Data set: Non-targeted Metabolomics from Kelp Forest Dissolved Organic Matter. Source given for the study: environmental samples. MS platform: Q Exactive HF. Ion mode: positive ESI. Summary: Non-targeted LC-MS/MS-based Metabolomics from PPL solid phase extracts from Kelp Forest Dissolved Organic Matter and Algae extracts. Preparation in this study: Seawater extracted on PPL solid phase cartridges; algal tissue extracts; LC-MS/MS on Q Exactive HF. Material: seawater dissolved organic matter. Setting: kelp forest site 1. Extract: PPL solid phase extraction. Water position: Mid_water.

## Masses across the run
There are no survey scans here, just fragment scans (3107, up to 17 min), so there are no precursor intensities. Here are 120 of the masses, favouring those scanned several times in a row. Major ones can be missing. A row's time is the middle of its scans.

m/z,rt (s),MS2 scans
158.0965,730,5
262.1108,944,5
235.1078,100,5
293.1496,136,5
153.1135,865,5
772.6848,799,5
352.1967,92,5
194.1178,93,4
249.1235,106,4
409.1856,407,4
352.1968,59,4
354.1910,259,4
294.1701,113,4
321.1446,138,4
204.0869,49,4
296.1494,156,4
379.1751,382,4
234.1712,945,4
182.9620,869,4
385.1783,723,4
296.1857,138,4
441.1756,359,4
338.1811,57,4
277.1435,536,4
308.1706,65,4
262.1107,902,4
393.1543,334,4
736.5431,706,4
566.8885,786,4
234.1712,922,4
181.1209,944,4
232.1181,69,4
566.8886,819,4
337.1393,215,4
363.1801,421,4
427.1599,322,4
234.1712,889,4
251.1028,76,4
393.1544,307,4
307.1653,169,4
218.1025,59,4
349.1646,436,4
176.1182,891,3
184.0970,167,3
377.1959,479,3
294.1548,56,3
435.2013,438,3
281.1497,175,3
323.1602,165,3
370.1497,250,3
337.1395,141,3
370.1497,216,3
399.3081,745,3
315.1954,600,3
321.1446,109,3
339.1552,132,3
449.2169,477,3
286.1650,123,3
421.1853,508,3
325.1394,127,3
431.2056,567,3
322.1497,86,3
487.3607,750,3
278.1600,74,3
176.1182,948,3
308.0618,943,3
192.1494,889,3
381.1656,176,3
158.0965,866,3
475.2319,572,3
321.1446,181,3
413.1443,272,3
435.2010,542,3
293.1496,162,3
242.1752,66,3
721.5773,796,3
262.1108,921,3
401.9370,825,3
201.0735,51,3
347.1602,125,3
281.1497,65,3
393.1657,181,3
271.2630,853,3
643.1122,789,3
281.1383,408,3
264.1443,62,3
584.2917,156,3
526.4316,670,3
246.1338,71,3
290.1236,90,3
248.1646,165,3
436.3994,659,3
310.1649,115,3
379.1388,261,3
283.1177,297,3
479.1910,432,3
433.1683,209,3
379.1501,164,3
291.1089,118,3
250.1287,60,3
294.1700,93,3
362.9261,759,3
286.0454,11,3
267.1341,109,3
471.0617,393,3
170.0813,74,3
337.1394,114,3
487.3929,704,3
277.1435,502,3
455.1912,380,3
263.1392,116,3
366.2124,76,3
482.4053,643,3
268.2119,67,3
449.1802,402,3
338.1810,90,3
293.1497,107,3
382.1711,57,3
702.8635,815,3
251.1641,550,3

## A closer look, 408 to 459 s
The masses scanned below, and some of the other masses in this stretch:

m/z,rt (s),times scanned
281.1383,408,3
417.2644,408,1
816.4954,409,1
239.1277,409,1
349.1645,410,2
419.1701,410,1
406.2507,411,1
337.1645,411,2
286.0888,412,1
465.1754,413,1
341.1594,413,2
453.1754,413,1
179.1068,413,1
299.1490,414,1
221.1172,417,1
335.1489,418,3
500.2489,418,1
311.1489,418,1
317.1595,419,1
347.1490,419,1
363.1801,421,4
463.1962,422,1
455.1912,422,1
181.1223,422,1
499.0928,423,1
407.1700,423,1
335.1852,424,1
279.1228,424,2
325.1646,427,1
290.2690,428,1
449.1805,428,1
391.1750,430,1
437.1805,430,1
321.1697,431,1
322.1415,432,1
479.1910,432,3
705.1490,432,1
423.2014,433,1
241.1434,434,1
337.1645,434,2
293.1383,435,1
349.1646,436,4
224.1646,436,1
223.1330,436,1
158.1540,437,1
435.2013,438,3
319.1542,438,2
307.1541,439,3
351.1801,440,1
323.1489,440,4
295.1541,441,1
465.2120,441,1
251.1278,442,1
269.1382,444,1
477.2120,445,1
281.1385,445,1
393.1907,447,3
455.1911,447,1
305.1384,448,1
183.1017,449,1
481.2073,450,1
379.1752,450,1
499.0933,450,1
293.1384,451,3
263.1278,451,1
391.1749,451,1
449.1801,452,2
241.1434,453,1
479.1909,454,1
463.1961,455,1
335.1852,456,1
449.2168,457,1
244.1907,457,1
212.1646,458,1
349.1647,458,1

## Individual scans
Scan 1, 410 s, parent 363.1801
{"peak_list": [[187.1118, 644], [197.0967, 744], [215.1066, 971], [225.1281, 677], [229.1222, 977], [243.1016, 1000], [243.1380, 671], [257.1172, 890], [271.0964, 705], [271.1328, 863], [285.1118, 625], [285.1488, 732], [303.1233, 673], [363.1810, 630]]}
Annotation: C20H27O6+; most likely C20H26O6 as [M+H]+. No structure assigned.
Annotated peaks: 187.1118: C13H15O+ (C7H12O5 lost) | 197.0967: C14H13O+ (C6H14O5 lost) | 215.1066: C14H15O2+ (C6H12O4 lost) | 225.1281: C16H17O+ (C4H10O5 lost) | 229.1222: C15H17O2+ (C5H10O4 lost) | 243.1016: C15H15O3+ (C5H12O3 lost) | 243.1380: C16H19O2+ (C4H8O4 lost) | 257.1172: C16H17O3+ (C4H10O3 lost) | 271.1328: C17H19O3+ (C3H8O3 lost) | 285.1118: C17H17O4+ | 285.1488: C18H21O3+ (C2H6O3 lost) | 303.1233: C17H19O5+ (C3H8O lost) | 363.1810: C20H27O6+ (precursor)

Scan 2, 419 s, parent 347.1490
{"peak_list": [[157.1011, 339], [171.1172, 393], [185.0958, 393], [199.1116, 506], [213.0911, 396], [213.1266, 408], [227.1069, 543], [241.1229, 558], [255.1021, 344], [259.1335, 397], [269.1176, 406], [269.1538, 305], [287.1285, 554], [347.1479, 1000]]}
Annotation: Composition C19H23O6+; not identified further.
Annotated peaks: 157.1011: C12H13+ (C7H10O6 lost) | 171.1172: C13H15+ (C6H8O6 lost) | 185.0958: C13H13O+ (C6H10O5 lost) | 199.1116: C14H15O+ (C5H8O5 lost) | 213.0911: C14H13O2+ (C5H10O4 lost) | 227.1069: C15H15O2+ (C4H8O4 lost) | 241.1229: C16H17O2+ (C3H6O4 lost) | 255.1021: C16H15O3+ (C3H8O3 lost) | 259.1335: C16H19O3+ (C3H4O3 lost) | 269.1176: C17H17O3+ (C2H6O3 lost) | 269.1538: C18H21O2+ (CH2O4 lost) | 287.1285: C17H19O4+ (C2H4O2 lost) | 347.1479: C19H23O6+ (precursor)

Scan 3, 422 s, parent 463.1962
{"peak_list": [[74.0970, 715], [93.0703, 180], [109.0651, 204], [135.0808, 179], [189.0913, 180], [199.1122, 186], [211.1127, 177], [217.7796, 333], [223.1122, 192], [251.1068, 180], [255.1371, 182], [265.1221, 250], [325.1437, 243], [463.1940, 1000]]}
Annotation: By mass alone: 135.0808 C9H11O+, 109.0651 C7H9O+, 93.0703 C7H9+, 74.0970 C4H12N+. No formula scored well. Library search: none.

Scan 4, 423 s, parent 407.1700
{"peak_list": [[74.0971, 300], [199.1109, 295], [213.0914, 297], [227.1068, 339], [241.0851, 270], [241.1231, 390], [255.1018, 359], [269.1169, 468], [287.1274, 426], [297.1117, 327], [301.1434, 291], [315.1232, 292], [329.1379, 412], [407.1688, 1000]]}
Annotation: C21H27O8+; most likely C21H26O8 as [M+H]+. No structure assigned.
Annotated peaks: 213.0914: C14H13O2+ (C7H14O6 lost) | 227.1068: C15H15O2+ (C6H12O6 lost) | 241.1231: C16H17O2+ (C5H10O6 lost) | 255.1018: C16H15O3+ (C5H12O5 lost) | 269.1169: C17H17O3+ (C4H10O5 lost) | 287.1274: C17H19O4+ (C4H8O4 lost) | 297.1117: C18H17O4+ | 301.1434: C18H21O4+ (C3H6O4 lost) | 315.1232: C18H19O5+ (C3H8O3 lost) | 329.1379: C19H21O5+ (C2H6O3 lost) | 407.1688: C21H27O8+ (precursor)

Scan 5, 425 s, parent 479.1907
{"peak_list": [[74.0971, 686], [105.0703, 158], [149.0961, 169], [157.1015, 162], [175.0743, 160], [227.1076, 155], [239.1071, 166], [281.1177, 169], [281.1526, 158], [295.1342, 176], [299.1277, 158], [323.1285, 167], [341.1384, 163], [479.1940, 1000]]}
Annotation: Mass differences fit C6H12O6 to 299.1277. By mass alone: 157.1015 C12H13+, 149.0961 C10H13O+, 105.0703 C8H9+. No formula scored well. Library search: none.

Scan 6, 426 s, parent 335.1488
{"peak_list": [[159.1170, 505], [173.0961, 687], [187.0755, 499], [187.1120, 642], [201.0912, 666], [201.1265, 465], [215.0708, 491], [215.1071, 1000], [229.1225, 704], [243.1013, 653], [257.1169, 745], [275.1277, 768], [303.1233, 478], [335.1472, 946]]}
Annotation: Mass differences fit CH4O to 303.1233, C2H4O2 to 275.1277, C6H10O5 to 173.0961, C6H8O6 to 159.1170. Candidate ion formulas, none certain: C18H23O6+ 0.81. If right, neutral C18H22O6, [M+H]+. Assuming C18H23O6+: assigned product ions: 303.1233 C17H19O5+, 275.1277 C16H19O4+, 257.1169 C16H17O3+, 243.1013 C15H15O3+, 229.1225 C15H17O2+, 215.1071 C14H15O2+, 215.0708 C13H11O3+, 201.0912 C13H13O2+, 187.1120 C13H15O+, 187.0755 C12H11O2+, 173.0961 C12H13O+, 159.1170 C12H15+. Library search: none. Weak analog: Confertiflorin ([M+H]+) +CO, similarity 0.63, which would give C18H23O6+.

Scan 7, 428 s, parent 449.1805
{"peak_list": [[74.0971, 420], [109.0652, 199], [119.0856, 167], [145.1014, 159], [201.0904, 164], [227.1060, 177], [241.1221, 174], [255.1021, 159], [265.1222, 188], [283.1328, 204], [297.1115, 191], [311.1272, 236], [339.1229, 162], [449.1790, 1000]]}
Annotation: Ion formula probably C23H29O9+.
Annotated peaks: 109.0652: C7H9O+ | 119.0856: C9H11+ | 145.1014: C11H13+ | 201.0904: C13H13O2+ | 241.1221: C16H17O2+ | 255.1021: C16H15O3+ (C7H14O6 lost) | 265.1222: C18H17O2+ (C5H12O7 lost) | 283.1328: C18H19O3+ (C5H10O6 lost) | 339.1229: C20H19O5+ | 449.1790: C23H29O9+ (precursor)

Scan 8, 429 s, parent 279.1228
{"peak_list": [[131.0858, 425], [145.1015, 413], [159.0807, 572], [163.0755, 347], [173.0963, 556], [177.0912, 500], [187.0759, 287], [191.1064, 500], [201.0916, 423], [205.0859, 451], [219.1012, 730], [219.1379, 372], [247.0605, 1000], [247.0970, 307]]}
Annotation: Composition C15H19O5+; not identified further.
Annotated peaks: 131.0858: C10H11+ (C5H8O5 lost) | 145.1015: C11H13+ (C4H6O5 lost) | 159.0807: C11H11O+ (C4H8O4 lost) | 163.0755: C10H11O2+ (C5H8O3 lost) | 173.0963: C12H13O+ (C3H6O4 lost) | 177.0912: C11H13O2+ (C4H6O3 lost) | 187.0759: C12H11O2+ (C3H8O3 lost) | 191.1064: C12H15O2+ (C3H4O3 lost) | 201.0916: C13H13O2+ (C2H6O3 lost) | 205.0859: C12H13O3+ (C3H6O2 lost) | 219.1012: C13H15O3+ (C2H4O2 lost) | 247.0970: C14H15O4+ (CH4O lost)

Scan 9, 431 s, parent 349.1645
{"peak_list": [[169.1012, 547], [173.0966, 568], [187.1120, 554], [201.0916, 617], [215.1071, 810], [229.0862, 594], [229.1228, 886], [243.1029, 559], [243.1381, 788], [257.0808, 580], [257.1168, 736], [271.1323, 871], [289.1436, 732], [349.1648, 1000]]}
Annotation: C19H25O6+; most likely C19H24O6 as [M+H]+. No structure assigned.
Annotated peaks: 169.1012: C13H13+ (C6H12O6 lost) | 173.0966: C12H13O+ (C7H12O5 lost) | 187.1120: C13H15O+ (C6H10O5 lost) | 201.0916: C13H13O2+ (C6H12O4 lost) | 215.1071: C14H15O2+ (C5H10O4 lost) | 229.0862: C14H13O3+ (C5H12O3 lost) | 229.1228: C15H17O2+ (C4H8O4 lost) | 243.1029: C15H15O3+ (C4H10O3 lost) | 243.1381: C16H19O2+ (C3H6O4 lost) | 257.1168: C16H17O3+ (C3H8O3 lost) | 289.1436: C17H21O4+ (C2H4O2 lost) | 349.1648: C19H25O6+ (precursor)

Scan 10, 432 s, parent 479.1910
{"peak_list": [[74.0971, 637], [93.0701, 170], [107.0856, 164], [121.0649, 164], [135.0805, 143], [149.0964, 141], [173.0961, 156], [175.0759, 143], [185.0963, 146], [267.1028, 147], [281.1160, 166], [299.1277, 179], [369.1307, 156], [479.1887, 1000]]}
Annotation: Mass differences fit C6H12O6 to 299.1277. By mass alone: 149.0964 C10H13O+, 135.0805 C9H11O+, 121.0649 C8H9O+, 107.0856 C8H11+, 93.0701 C7H9+. No formula scored well. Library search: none.

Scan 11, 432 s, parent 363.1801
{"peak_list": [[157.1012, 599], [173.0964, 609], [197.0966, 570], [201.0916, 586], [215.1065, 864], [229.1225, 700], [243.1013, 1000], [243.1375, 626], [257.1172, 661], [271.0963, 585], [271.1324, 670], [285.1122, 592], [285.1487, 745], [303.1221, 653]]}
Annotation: C20H27O6+; most likely C20H26O6 as [M+H]+. No structure assigned.
Annotated peaks: 157.1012: C12H13+ | 173.0964: C12H13O+ (C8H14O5 lost) | 197.0966: C14H13O+ (C6H14O5 lost) | 201.0916: C13H13O2+ (C7H14O4 lost) | 215.1065: C14H15O2+ (C6H12O4 lost) | 229.1225: C15H17O2+ (C5H10O4 lost) | 243.1013: C15H15O3+ (C5H12O3 lost) | 243.1375: C16H19O2+ (C4H8O4 lost) | 257.1172: C16H17O3+ (C4H10O3 lost) | 271.1324: C17H19O3+ (C3H8O3 lost) | 285.1122: C17H17O4+ | 285.1487: C18H21O3+ (C2H6O3 lost)

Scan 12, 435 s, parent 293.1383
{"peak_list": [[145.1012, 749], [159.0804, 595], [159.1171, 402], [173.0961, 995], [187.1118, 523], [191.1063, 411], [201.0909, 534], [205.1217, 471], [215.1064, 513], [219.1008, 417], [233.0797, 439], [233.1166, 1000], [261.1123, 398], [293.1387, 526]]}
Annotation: Composition C16H21O5+; not identified further.
Annotated peaks: 145.1012: C11H13+ (C5H8O5 lost) | 159.0804: C11H11O+ (C5H10O4 lost) | 159.1171: C12H15+ (C4H6O5 lost) | 173.0961: C12H13O+ (C4H8O4 lost) | 187.1118: C13H15O+ (C3H6O4 lost) | 191.1063: C12H15O2+ (C4H6O3 lost) | 201.0909: C13H13O2+ (C3H8O3 lost) | 205.1217: C13H17O2+ (C3H4O3 lost) | 215.1064: C14H15O2+ (C2H6O3 lost) | 261.1123: C15H17O4+ (CH4O lost) | 293.1387: C16H21O5+ (precursor)

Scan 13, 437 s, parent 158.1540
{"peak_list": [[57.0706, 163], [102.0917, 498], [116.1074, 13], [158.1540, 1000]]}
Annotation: C9H20NO+; most likely C9H19NO as [M+H]+. No structure assigned.
Annotated peaks: 57.0706: C4H9+ (C5H11NO lost) | 102.0917: C5H12NO+ (C4H8 lost) | 158.1540: C9H20NO+ (precursor)

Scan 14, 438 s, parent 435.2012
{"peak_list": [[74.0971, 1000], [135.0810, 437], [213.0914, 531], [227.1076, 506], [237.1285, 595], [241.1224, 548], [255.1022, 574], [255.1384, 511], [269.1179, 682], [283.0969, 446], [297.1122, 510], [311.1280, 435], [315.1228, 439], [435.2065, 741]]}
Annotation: Ion formula probably C23H31O8+.
Annotated peaks: 135.0810: C9H11O+ | 213.0914: C14H13O2+ | 227.1076: C15H15O2+ | 237.1285: C17H17O+ (C6H14O7 lost) | 241.1224: C16H17O2+ (C7H14O6 lost) | 255.1022: C16H15O3+ (C7H16O5 lost) | 255.1384: C17H19O2+ (C6H12O6 lost) | 269.1179: C17H17O3+ (C6H14O5 lost) | 315.1228: C18H19O5+ (C5H12O3 lost) | 435.2065: C23H31O8+ (precursor)

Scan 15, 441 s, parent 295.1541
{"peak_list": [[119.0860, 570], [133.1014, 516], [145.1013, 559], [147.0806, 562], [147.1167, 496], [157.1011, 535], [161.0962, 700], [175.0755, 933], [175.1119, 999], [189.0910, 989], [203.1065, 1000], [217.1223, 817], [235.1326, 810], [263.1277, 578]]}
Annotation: Composition C16H23O5+; not identified further.
Annotated peaks: 119.0860: C9H11+ (C7H12O5 lost) | 133.1014: C10H13+ (C6H10O5 lost) | 145.1013: C11H13+ (C5H10O5 lost) | 147.0806: C10H11O+ (C6H12O4 lost) | 147.1167: C11H15+ (C5H8O5 lost) | 157.1011: C12H13+ (C4H10O5 lost) | 161.0962: C11H13O+ (C5H10O4 lost) | 175.0755: C11H11O2+ (C5H12O3 lost) | 175.1119: C12H15O+ (C4H8O4 lost) | 189.0910: C12H13O2+ (C4H10O3 lost) | 203.1065: C13H15O2+ (C3H8O3 lost) | 217.1223: C14H17O2+ (C2H6O3 lost) | 235.1326: C14H19O3+ (C2H4O2 lost) | 263.1277: C15H19O4+ (CH4O lost)

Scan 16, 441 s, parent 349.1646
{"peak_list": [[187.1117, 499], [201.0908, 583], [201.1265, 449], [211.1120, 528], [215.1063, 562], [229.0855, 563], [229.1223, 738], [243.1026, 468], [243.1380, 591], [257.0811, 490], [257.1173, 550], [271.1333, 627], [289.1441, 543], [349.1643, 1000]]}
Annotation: C19H25O6+; most likely C19H24O6 as [M+H]+. No structure assigned.
Annotated peaks: 187.1117: C13H15O+ (C6H10O5 lost) | 201.0908: C13H13O2+ (C6H12O4 lost) | 211.1120: C15H15O+ (C4H10O5 lost) | 215.1063: C14H15O2+ (C5H10O4 lost) | 229.0855: C14H13O3+ (C5H12O3 lost) | 229.1223: C15H17O2+ (C4H8O4 lost) | 243.1026: C15H15O3+ (C4H10O3 lost) | 243.1380: C16H19O2+ (C3H6O4 lost) | 257.1173: C16H17O3+ (C3H8O3 lost) | 271.1333: C17H19O3+ (C2H6O3 lost) | 289.1441: C17H21O4+ (C2H4O2 lost) | 349.1643: C19H25O6+ (precursor)

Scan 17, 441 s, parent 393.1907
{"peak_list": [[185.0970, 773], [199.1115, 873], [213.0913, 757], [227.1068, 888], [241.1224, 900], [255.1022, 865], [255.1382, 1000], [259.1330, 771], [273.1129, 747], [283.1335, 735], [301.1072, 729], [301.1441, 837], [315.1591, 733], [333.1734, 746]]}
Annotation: C21H29O7+; most likely C21H28O7 as [M+H]+. No structure assigned.
Annotated peaks: 185.0970: C13H13O+ | 199.1115: C14H15O+ (C7H14O6 lost) | 213.0913: C14H13O2+ (C7H16O5 lost) | 227.1068: C15H15O2+ (C6H14O5 lost) | 241.1224: C16H17O2+ (C5H12O5 lost) | 255.1382: C17H19O2+ (C4H10O5 lost) | 259.1330: C16H19O3+ (C5H10O4 lost) | 273.1129: C16H17O4+ (C5H12O3 lost) | 283.1335: C18H19O3+ | 301.1441: C18H21O4+ (C3H8O3 lost) | 315.1591: C19H23O4+ (C2H6O3 lost)

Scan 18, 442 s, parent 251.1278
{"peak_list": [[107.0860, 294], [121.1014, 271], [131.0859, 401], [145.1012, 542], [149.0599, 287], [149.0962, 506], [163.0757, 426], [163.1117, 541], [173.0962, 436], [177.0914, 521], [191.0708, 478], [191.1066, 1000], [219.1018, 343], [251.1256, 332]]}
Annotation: C14H19O4+; most likely C14H18O4 as [M+H]+. No structure assigned.
Annotated peaks: 107.0860: C8H11+ (C6H8O4 lost) | 121.1014: C9H13+ (C5H6O4 lost) | 131.0859: C10H11+ (C4H8O4 lost) | 145.1012: C11H13+ (C3H6O4 lost) | 149.0599: C9H9O2+ (C5H10O2 lost) | 149.0962: C10H13O+ (C4H6O3 lost) | 163.0757: C10H11O2+ (C4H8O2 lost) | 163.1117: C11H15O+ (C3H4O3 lost) | 173.0962: C12H13O+ (C2H6O3 lost) | 177.0914: C11H13O2+ (C3H6O2 lost) | 191.0708: C11H11O3+ (C3H8O lost) | 191.1066: C12H15O2+ (C2H4O2 lost) | 219.1018: C13H15O3+ (CH4O lost) | 251.1256: C14H19O4+ (precursor)

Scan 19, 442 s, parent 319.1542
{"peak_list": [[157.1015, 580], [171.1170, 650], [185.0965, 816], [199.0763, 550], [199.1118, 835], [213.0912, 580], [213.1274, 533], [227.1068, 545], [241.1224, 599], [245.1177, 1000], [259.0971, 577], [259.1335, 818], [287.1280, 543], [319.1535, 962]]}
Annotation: Composition C18H23O5+; not identified further.
Annotated peaks: 157.1015: C12H13+ (C6H10O5 lost) | 171.1170: C13H15+ (C5H8O5 lost) | 185.0965: C13H13O+ (C5H10O4 lost) | 199.0763: C13H11O2+ (C5H12O3 lost) | 199.1118: C14H15O+ (C4H8O4 lost) | 213.0912: C14H13O2+ (C4H10O3 lost) | 213.1274: C15H17O+ (C3H6O4 lost) | 227.1068: C15H15O2+ (C3H8O3 lost) | 241.1224: C16H17O2+ (C2H6O3 lost) | 245.1177: C15H17O3+ (C3H6O2 lost) | 259.0971: C15H15O4+ (C3H8O lost) | 259.1335: C16H19O3+ (C2H4O2 lost) | 287.1280: C17H19O4+ (CH4O lost) | 319.1535: C18H23O5+ (precursor)

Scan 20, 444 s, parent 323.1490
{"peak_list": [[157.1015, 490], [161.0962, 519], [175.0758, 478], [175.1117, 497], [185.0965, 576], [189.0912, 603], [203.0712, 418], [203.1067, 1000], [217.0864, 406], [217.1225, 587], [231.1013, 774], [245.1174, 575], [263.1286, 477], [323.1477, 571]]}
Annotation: C17H23O6+; most likely C17H22O6 as [M+H]+. No structure assigned.
Annotated peaks: 157.1015: C12H13+ (C5H10O6 lost) | 161.0962: C11H13O+ (C6H10O5 lost) | 175.0758: C11H11O2+ (C6H12O4 lost) | 175.1117: C12H15O+ (C5H8O5 lost) | 185.0965: C13H13O+ (C4H10O5 lost) | 189.0912: C12H13O2+ (C5H10O4 lost) | 203.0712: C12H11O3+ (C5H12O3 lost) | 203.1067: C13H15O2+ (C4H8O4 lost) | 217.0864: C13H13O3+ (C4H10O3 lost) | 217.1225: C14H17O2+ (C3H6O4 lost) | 231.1013: C14H15O3+ (C3H8O3 lost) | 245.1174: C15H17O3+ (C2H6O3 lost) | 263.1286: C15H19O4+ (C2H4O2 lost) | 323.1477: C17H23O6+ (precursor)

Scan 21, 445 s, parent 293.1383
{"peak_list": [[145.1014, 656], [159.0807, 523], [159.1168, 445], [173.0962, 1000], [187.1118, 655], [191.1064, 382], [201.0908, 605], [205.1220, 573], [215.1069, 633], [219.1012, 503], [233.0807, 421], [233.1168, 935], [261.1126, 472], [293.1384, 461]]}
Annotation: Composition C16H21O5+; not identified further.
Annotated peaks: 145.1014: C11H13+ (C5H8O5 lost) | 159.0807: C11H11O+ (C5H10O4 lost) | 159.1168: C12H15+ (C4H6O5 lost) | 173.0962: C12H13O+ (C4H8O4 lost) | 187.1118: C13H15O+ (C3H6O4 lost) | 191.1064: C12H15O2+ (C4H6O3 lost) | 201.0908: C13H13O2+ (C3H8O3 lost) | 205.1220: C13H17O2+ (C3H4O3 lost) | 215.1069: C14H15O2+ (C2H6O3 lost) | 219.1012: C13H15O3+ (C3H6O2 lost) | 233.0807: C13H13O4+ (C3H8O lost) | 233.1168: C14H17O3+ (C2H4O2 lost) | 261.1126: C15H17O4+ (CH4O lost) | 293.1384: C16H21O5+ (precursor)

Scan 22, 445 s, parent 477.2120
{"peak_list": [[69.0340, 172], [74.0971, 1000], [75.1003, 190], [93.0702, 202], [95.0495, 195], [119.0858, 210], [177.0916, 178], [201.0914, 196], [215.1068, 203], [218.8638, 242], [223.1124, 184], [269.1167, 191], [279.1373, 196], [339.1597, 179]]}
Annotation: Ion formula probably C25H33O9+.
Annotated peaks: 69.0340: C4H5O+ | 93.0702: C7H9+ | 95.0495: C6H7O+ | 119.0858: C9H11+ | 177.0916: C11H13O2+ | 201.0914: C13H13O2+ | 215.1068: C14H15O2+ | 223.1124: C16H15O+ | 269.1167: C17H17O3+ | 339.1597: C21H23O4+ (C4H10O5 lost)

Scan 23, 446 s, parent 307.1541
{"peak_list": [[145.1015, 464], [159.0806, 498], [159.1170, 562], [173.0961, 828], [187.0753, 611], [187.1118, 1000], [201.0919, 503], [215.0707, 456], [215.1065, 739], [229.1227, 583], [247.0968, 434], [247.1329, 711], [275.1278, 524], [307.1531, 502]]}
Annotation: Composition C17H23O5+; not identified further.
Annotated peaks: 145.1015: C11H13+ (C6H10O5 lost) | 159.0806: C11H11O+ (C6H12O4 lost) | 159.1170: C12H15+ (C5H8O5 lost) | 173.0961: C12H13O+ (C5H10O4 lost) | 187.0753: C12H11O2+ (C5H12O3 lost) | 187.1118: C13H15O+ (C4H8O4 lost) | 201.0919: C13H13O2+ (C4H10O3 lost) | 215.1065: C14H15O2+ (C3H8O3 lost) | 229.1227: C15H17O2+ (C2H6O3 lost) | 247.0968: C14H15O4+ (C3H8O lost) | 247.1329: C15H19O3+ (C2H4O2 lost) | 275.1278: C16H19O4+ (CH4O lost) | 307.1531: C17H23O5+ (precursor)

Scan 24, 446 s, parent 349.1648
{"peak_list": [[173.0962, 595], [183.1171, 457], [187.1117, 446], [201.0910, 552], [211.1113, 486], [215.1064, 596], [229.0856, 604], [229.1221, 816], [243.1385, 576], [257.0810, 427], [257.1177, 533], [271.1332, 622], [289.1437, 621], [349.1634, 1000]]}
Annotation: C19H25O6+; most likely C19H24O6 as [M+H]+. No structure assigned.
Annotated peaks: 173.0962: C12H13O+ (C7H12O5 lost) | 183.1171: C14H15+ (C5H10O6 lost) | 187.1117: C13H15O+ (C6H10O5 lost) | 201.0910: C13H13O2+ (C6H12O4 lost) | 211.1113: C15H15O+ (C4H10O5 lost) | 215.1064: C14H15O2+ (C5H10O4 lost) | 229.0856: C14H13O3+ (C5H12O3 lost) | 229.1221: C15H17O2+ (C4H8O4 lost) | 243.1385: C16H19O2+ (C3H6O4 lost) | 257.1177: C16H17O3+ (C3H8O3 lost) | 271.1332: C17H19O3+ (C2H6O3 lost) | 289.1437: C17H21O4+ (C2H4O2 lost) | 349.1634: C19H25O6+ (precursor)

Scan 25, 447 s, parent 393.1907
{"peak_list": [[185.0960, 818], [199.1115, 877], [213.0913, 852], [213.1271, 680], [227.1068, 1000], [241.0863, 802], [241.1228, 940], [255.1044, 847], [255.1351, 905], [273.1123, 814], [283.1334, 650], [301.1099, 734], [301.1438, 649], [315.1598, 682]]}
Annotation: C21H29O7+; most likely C21H28O7 as [M+H]+. No structure assigned.
Annotated peaks: 185.0960: C13H13O+ | 199.1115: C14H15O+ (C7H14O6 lost) | 213.0913: C14H13O2+ (C7H16O5 lost) | 213.1271: C15H17O+ (C6H12O6 lost) | 227.1068: C15H15O2+ (C6H14O5 lost) | 241.1228: C16H17O2+ (C5H12O5 lost) | 273.1123: C16H17O4+ (C5H12O3 lost) | 283.1334: C18H19O3+ | 301.1438: C18H21O4+ (C3H8O3 lost) | 315.1598: C19H23O4+ (C2H6O3 lost)

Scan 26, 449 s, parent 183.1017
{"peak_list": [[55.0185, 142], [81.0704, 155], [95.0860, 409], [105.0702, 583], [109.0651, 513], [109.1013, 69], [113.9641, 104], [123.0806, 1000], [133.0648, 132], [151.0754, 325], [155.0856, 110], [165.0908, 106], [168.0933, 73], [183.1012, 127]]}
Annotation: Composition C10H15O3+; not identified further.
Annotated peaks: 55.0185: C3H3O+ (C7H12O2 lost) | 81.0704: C6H9+ (C4H6O3 lost) | 95.0860: C7H11+ (C3H4O3 lost) | 105.0702: C8H9+ (C2H6O3 lost) | 109.0651: C7H9O+ (C3H6O2 lost) | 109.1013: C8H13+ (C2H2O3 lost) | 123.0806: C8H11O+ (C2H4O2 lost) | 133.0648: C9H9O+ | 151.0754: C9H11O2+ (CH4O lost) | 165.0908: C10H13O2+ (H2O lost) | 183.1012: C10H15O3+ (precursor)

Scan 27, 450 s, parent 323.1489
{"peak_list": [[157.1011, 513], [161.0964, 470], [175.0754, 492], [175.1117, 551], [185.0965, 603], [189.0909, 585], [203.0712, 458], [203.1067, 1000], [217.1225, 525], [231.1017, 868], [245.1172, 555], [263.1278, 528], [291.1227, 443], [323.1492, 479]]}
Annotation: C17H23O6+; most likely C17H22O6 as [M+H]+. No structure assigned.
Annotated peaks: 157.1011: C12H13+ (C5H10O6 lost) | 161.0964: C11H13O+ (C6H10O5 lost) | 175.0754: C11H11O2+ (C6H12O4 lost) | 175.1117: C12H15O+ (C5H8O5 lost) | 185.0965: C13H13O+ (C4H10O5 lost) | 189.0909: C12H13O2+ (C5H10O4 lost) | 203.0712: C12H11O3+ (C5H12O3 lost) | 203.1067: C13H15O2+ (C4H8O4 lost) | 217.1225: C14H17O2+ (C3H6O4 lost) | 231.1017: C14H15O3+ (C3H8O3 lost) | 245.1172: C15H17O3+ (C2H6O3 lost) | 263.1278: C15H19O4+ (C2H4O2 lost) | 291.1227: C16H19O5+ (CH4O lost) | 323.1492: C17H23O6+ (precursor)

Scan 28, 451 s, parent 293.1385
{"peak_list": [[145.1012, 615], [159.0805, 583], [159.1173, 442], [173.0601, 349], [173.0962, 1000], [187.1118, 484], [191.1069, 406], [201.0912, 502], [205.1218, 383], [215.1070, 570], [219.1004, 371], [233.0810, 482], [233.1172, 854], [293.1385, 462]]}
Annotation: Composition C16H21O5+; not identified further.
Annotated peaks: 145.1012: C11H13+ (C5H8O5 lost) | 159.0805: C11H11O+ (C5H10O4 lost) | 159.1173: C12H15+ (C4H6O5 lost) | 173.0601: C11H9O2+ (C5H12O3 lost) | 173.0962: C12H13O+ (C4H8O4 lost) | 187.1118: C13H15O+ (C3H6O4 lost) | 191.1069: C12H15O2+ (C4H6O3 lost) | 201.0912: C13H13O2+ (C3H8O3 lost) | 205.1218: C13H17O2+ (C3H4O3 lost) | 215.1070: C14H15O2+ (C2H6O3 lost) | 233.0810: C13H13O4+ (C3H8O lost) | 233.1172: C14H17O3+ (C2H4O2 lost) | 293.1385: C16H21O5+ (precursor)

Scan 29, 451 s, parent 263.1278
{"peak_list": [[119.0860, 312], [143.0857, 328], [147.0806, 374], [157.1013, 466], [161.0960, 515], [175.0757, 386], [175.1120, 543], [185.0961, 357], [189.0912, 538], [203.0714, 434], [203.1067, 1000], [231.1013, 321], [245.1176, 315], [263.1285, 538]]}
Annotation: Composition C15H19O4+; not identified further.
Annotated peaks: 119.0860: C9H11+ (C6H8O4 lost) | 143.0857: C11H11+ (C4H8O4 lost) | 147.0806: C10H11O+ (C5H8O3 lost) | 157.1013: C12H13+ (C3H6O4 lost) | 161.0960: C11H13O+ (C4H6O3 lost) | 175.0757: C11H11O2+ (C4H8O2 lost) | 175.1120: C12H15O+ (C3H4O3 lost) | 185.0961: C13H13O+ (C2H6O3 lost) | 189.0912: C12H13O2+ (C3H6O2 lost) | 203.0714: C12H11O3+ (C3H8O lost) | 203.1067: C13H15O2+ (C2H4O2 lost) | 231.1013: C14H15O3+ (CH4O lost) | 245.1176: C15H17O3+ (H2O lost) | 263.1285: C15H19O4+ (precursor)

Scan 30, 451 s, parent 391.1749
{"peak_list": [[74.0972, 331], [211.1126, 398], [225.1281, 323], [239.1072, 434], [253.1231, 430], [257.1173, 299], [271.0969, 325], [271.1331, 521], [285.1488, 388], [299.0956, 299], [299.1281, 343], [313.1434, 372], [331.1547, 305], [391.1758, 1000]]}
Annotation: C21H27O7+; most likely C21H26O7 as [M+H]+. No structure assigned.
Annotated peaks: 211.1126: C15H15O+ (C6H12O6 lost) | 225.1281: C16H17O+ (C5H10O6 lost) | 239.1072: C16H15O2+ (C5H12O5 lost) | 253.1231: C17H17O2+ (C4H10O5 lost) | 257.1173: C16H17O3+ (C5H10O4 lost) | 271.0969: C16H15O4+ (C5H12O3 lost) | 271.1331: C17H19O3+ (C4H8O4 lost) | 285.1488: C18H21O3+ (C3H6O4 lost) | 299.1281: C18H19O4+ (C3H8O3 lost) | 313.1434: C19H21O4+ (C2H6O3 lost) | 331.1547: C19H23O5+ (C2H4O2 lost) | 391.1758: C21H27O7+ (precursor)

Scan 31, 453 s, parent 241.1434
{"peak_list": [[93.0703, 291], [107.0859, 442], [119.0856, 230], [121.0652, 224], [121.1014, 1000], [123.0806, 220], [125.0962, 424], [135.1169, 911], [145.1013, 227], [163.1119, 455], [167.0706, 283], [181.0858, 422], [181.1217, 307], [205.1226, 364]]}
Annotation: C13H21O4+; most likely C13H20O4 as [M+H]+. No structure assigned.
Annotated peaks: 93.0703: C7H9+ (C6H12O4 lost) | 107.0859: C8H11+ (C5H10O4 lost) | 119.0856: C9H11+ (C4H10O4 lost) | 121.0652: C8H9O+ (C5H12O3 lost) | 121.1014: C9H13+ (C4H8O4 lost) | 123.0806: C8H11O+ (C5H10O3 lost) | 125.0962: C8H13O+ (C5H8O3 lost) | 135.1169: C10H15+ (C3H6O4 lost) | 145.1013: C11H13+ | 163.1119: C11H15O+ (C2H6O3 lost) | 167.0706: C9H11O3+ (C4H10O lost) | 181.0858: C10H13O3+ (C3H8O lost) | 181.1217: C11H17O2+ (C2H4O2 lost) | 205.1226: C13H17O2+ (2 H2O lost)

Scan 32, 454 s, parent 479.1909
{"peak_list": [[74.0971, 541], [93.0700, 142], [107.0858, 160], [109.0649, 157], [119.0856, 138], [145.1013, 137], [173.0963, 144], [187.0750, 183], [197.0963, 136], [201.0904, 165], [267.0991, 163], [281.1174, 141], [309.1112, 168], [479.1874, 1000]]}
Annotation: By mass alone: 145.1013 C11H13+, 119.0856 C9H11+, 109.0649 C7H9O+, 107.0858 C8H11+, 93.0700 C7H9+. No formula scored well. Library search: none.

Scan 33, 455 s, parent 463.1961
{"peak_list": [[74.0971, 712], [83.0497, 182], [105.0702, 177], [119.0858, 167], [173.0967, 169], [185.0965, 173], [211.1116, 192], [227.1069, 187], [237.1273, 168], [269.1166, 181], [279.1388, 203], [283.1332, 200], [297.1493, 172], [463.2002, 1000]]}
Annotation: Mass differences fit C6H12O6 to 283.1332. By mass alone: 119.0858 C9H11+, 105.0702 C8H9+, 83.0497 C5H7O+. No formula scored well. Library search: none.

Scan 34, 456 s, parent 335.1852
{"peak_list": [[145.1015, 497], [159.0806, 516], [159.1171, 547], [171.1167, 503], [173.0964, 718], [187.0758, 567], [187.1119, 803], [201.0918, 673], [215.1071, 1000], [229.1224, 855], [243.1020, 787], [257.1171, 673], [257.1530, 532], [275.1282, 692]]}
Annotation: Composition C19H27O5+; not identified further.
Annotated peaks: 145.1015: C11H13+ (C8H14O5 lost) | 159.0806: C11H11O+ (C8H16O4 lost) | 159.1171: C12H15+ (C7H12O5 lost) | 171.1167: C13H15+ (C6H12O5 lost) | 173.0964: C12H13O+ (C7H14O4 lost) | 187.0758: C12H11O2+ (C7H16O3 lost) | 187.1119: C13H15O+ (C6H12O4 lost) | 201.0918: C13H13O2+ (C6H14O3 lost) | 215.1071: C14H15O2+ (C5H12O3 lost) | 229.1224: C15H17O2+ (C4H10O3 lost) | 257.1171: C16H17O3+ | 257.1530: C17H21O2+ (C2H6O3 lost) | 275.1282: C16H19O4+ (C3H8O lost)

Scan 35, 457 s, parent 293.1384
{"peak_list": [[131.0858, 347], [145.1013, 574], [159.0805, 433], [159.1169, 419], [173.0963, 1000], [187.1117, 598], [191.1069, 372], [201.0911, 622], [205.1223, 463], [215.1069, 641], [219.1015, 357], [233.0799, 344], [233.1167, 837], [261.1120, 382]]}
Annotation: Composition C16H21O5+; not identified further.
Annotated peaks: 131.0858: C10H11+ (C6H10O5 lost) | 145.1013: C11H13+ (C5H8O5 lost) | 159.0805: C11H11O+ (C5H10O4 lost) | 159.1169: C12H15+ (C4H6O5 lost) | 173.0963: C12H13O+ (C4H8O4 lost) | 187.1117: C13H15O+ (C3H6O4 lost) | 191.1069: C12H15O2+ (C4H6O3 lost) | 201.0911: C13H13O2+ (C3H8O3 lost) | 205.1223: C13H17O2+ (C3H4O3 lost) | 215.1069: C14H15O2+ (C2H6O3 lost) | 219.1015: C13H15O3+ (C3H6O2 lost) | 233.1167: C14H17O3+ (C2H4O2 lost) | 261.1120: C15H17O4+ (CH4O lost)

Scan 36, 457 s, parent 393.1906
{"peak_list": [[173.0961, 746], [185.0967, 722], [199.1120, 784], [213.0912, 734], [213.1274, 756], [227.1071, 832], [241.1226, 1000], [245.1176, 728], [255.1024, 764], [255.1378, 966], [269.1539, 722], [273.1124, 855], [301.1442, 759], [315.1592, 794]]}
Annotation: C21H29O7+; most likely C21H28O7 as [M+H]+. No structure assigned.
Annotated peaks: 173.0961: C12H13O+ | 185.0967: C13H13O+ | 199.1120: C14H15O+ (C7H14O6 lost) | 213.0912: C14H13O2+ (C7H16O5 lost) | 213.1274: C15H17O+ (C6H12O6 lost) | 227.1071: C15H15O2+ (C6H14O5 lost) | 241.1226: C16H17O2+ (C5H12O5 lost) | 245.1176: C15H17O3+ (C6H12O4 lost) | 255.1378: C17H19O2+ (C4H10O5 lost) | 269.1539: C18H21O2+ (C3H8O5 lost) | 273.1124: C16H17O4+ (C5H12O3 lost) | 301.1442: C18H21O4+ (C3H8O3 lost) | 315.1592: C19H23O4+ (C2H6O3 lost)

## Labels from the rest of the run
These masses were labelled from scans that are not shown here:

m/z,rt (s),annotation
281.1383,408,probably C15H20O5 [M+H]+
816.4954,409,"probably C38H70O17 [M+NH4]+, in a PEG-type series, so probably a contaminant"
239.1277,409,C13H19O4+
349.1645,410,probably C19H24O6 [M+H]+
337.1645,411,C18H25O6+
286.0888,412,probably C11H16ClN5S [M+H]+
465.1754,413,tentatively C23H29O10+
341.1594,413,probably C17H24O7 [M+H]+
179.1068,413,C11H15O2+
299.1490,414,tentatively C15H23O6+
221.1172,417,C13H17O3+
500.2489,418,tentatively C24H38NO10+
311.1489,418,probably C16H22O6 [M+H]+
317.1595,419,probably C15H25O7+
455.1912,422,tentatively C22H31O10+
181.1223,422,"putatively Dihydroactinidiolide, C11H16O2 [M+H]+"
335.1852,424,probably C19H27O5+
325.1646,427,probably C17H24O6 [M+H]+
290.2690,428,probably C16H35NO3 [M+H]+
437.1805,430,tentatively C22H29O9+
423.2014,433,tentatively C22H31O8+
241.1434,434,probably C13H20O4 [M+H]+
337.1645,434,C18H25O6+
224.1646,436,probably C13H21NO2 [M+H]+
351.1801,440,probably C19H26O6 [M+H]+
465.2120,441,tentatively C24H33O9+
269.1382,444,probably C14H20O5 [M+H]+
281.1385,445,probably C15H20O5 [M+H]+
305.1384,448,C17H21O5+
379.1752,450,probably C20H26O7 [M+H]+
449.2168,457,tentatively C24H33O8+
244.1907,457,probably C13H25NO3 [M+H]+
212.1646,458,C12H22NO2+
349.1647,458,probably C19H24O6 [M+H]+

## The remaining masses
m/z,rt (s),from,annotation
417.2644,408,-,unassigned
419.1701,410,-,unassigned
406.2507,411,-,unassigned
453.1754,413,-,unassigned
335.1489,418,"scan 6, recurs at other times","unassigned (perhaps background, or a peak's tail)"
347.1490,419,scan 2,C19H23O6+
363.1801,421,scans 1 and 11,probably C20H26O6 [M+H]+
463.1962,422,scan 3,unassigned
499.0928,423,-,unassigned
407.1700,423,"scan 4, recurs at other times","probably C21H26O8 [M+H]+ (perhaps background, or a peak's tail)"
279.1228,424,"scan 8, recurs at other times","C15H19O5+ (perhaps background, or a peak's tail)"
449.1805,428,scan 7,tentatively C23H29O9+
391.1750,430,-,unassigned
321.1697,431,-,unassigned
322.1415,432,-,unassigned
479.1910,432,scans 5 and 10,unassigned
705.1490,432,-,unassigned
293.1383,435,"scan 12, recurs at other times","C16H21O5+ (perhaps background, or a peak's tail)"
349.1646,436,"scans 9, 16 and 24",probably C19H24O6 [M+H]+
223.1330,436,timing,probably [M+H-H2O]+ of the molecule that gives 241.1434 (C13H20O4)
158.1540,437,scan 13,probably C9H19NO [M+H]+
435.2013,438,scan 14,tentatively C23H31O8+
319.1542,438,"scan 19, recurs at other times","C18H23O5+ (perhaps background, or a peak's tail)"
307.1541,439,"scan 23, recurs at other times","C17H23O5+ (perhaps background, or a peak's tail)"
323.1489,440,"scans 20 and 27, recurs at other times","probably C17H22O6 [M+H]+ (perhaps background, or a peak's tail)"
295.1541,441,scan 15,C16H23O5+
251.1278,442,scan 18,probably C14H18O4 [M+H]+
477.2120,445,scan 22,tentatively C25H33O9+
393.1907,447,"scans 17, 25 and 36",probably C21H28O7 [M+H]+
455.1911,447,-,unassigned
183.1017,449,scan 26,C10H15O3+
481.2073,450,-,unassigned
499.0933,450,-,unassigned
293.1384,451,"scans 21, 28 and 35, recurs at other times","C16H21O5+ (perhaps background, or a peak's tail)"
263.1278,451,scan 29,C15H19O4+
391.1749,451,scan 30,probably C21H26O7 [M+H]+
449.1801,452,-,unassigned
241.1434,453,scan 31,probably C13H20O4 [M+H]+
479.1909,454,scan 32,unassigned
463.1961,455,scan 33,unassigned
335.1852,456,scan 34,C19H27O5+

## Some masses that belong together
- At 434 s, 2 masses probably come from one molecule, C13H20O4: 241.1434 [M+H]+ and 223.1330 [M+H-H2O]+.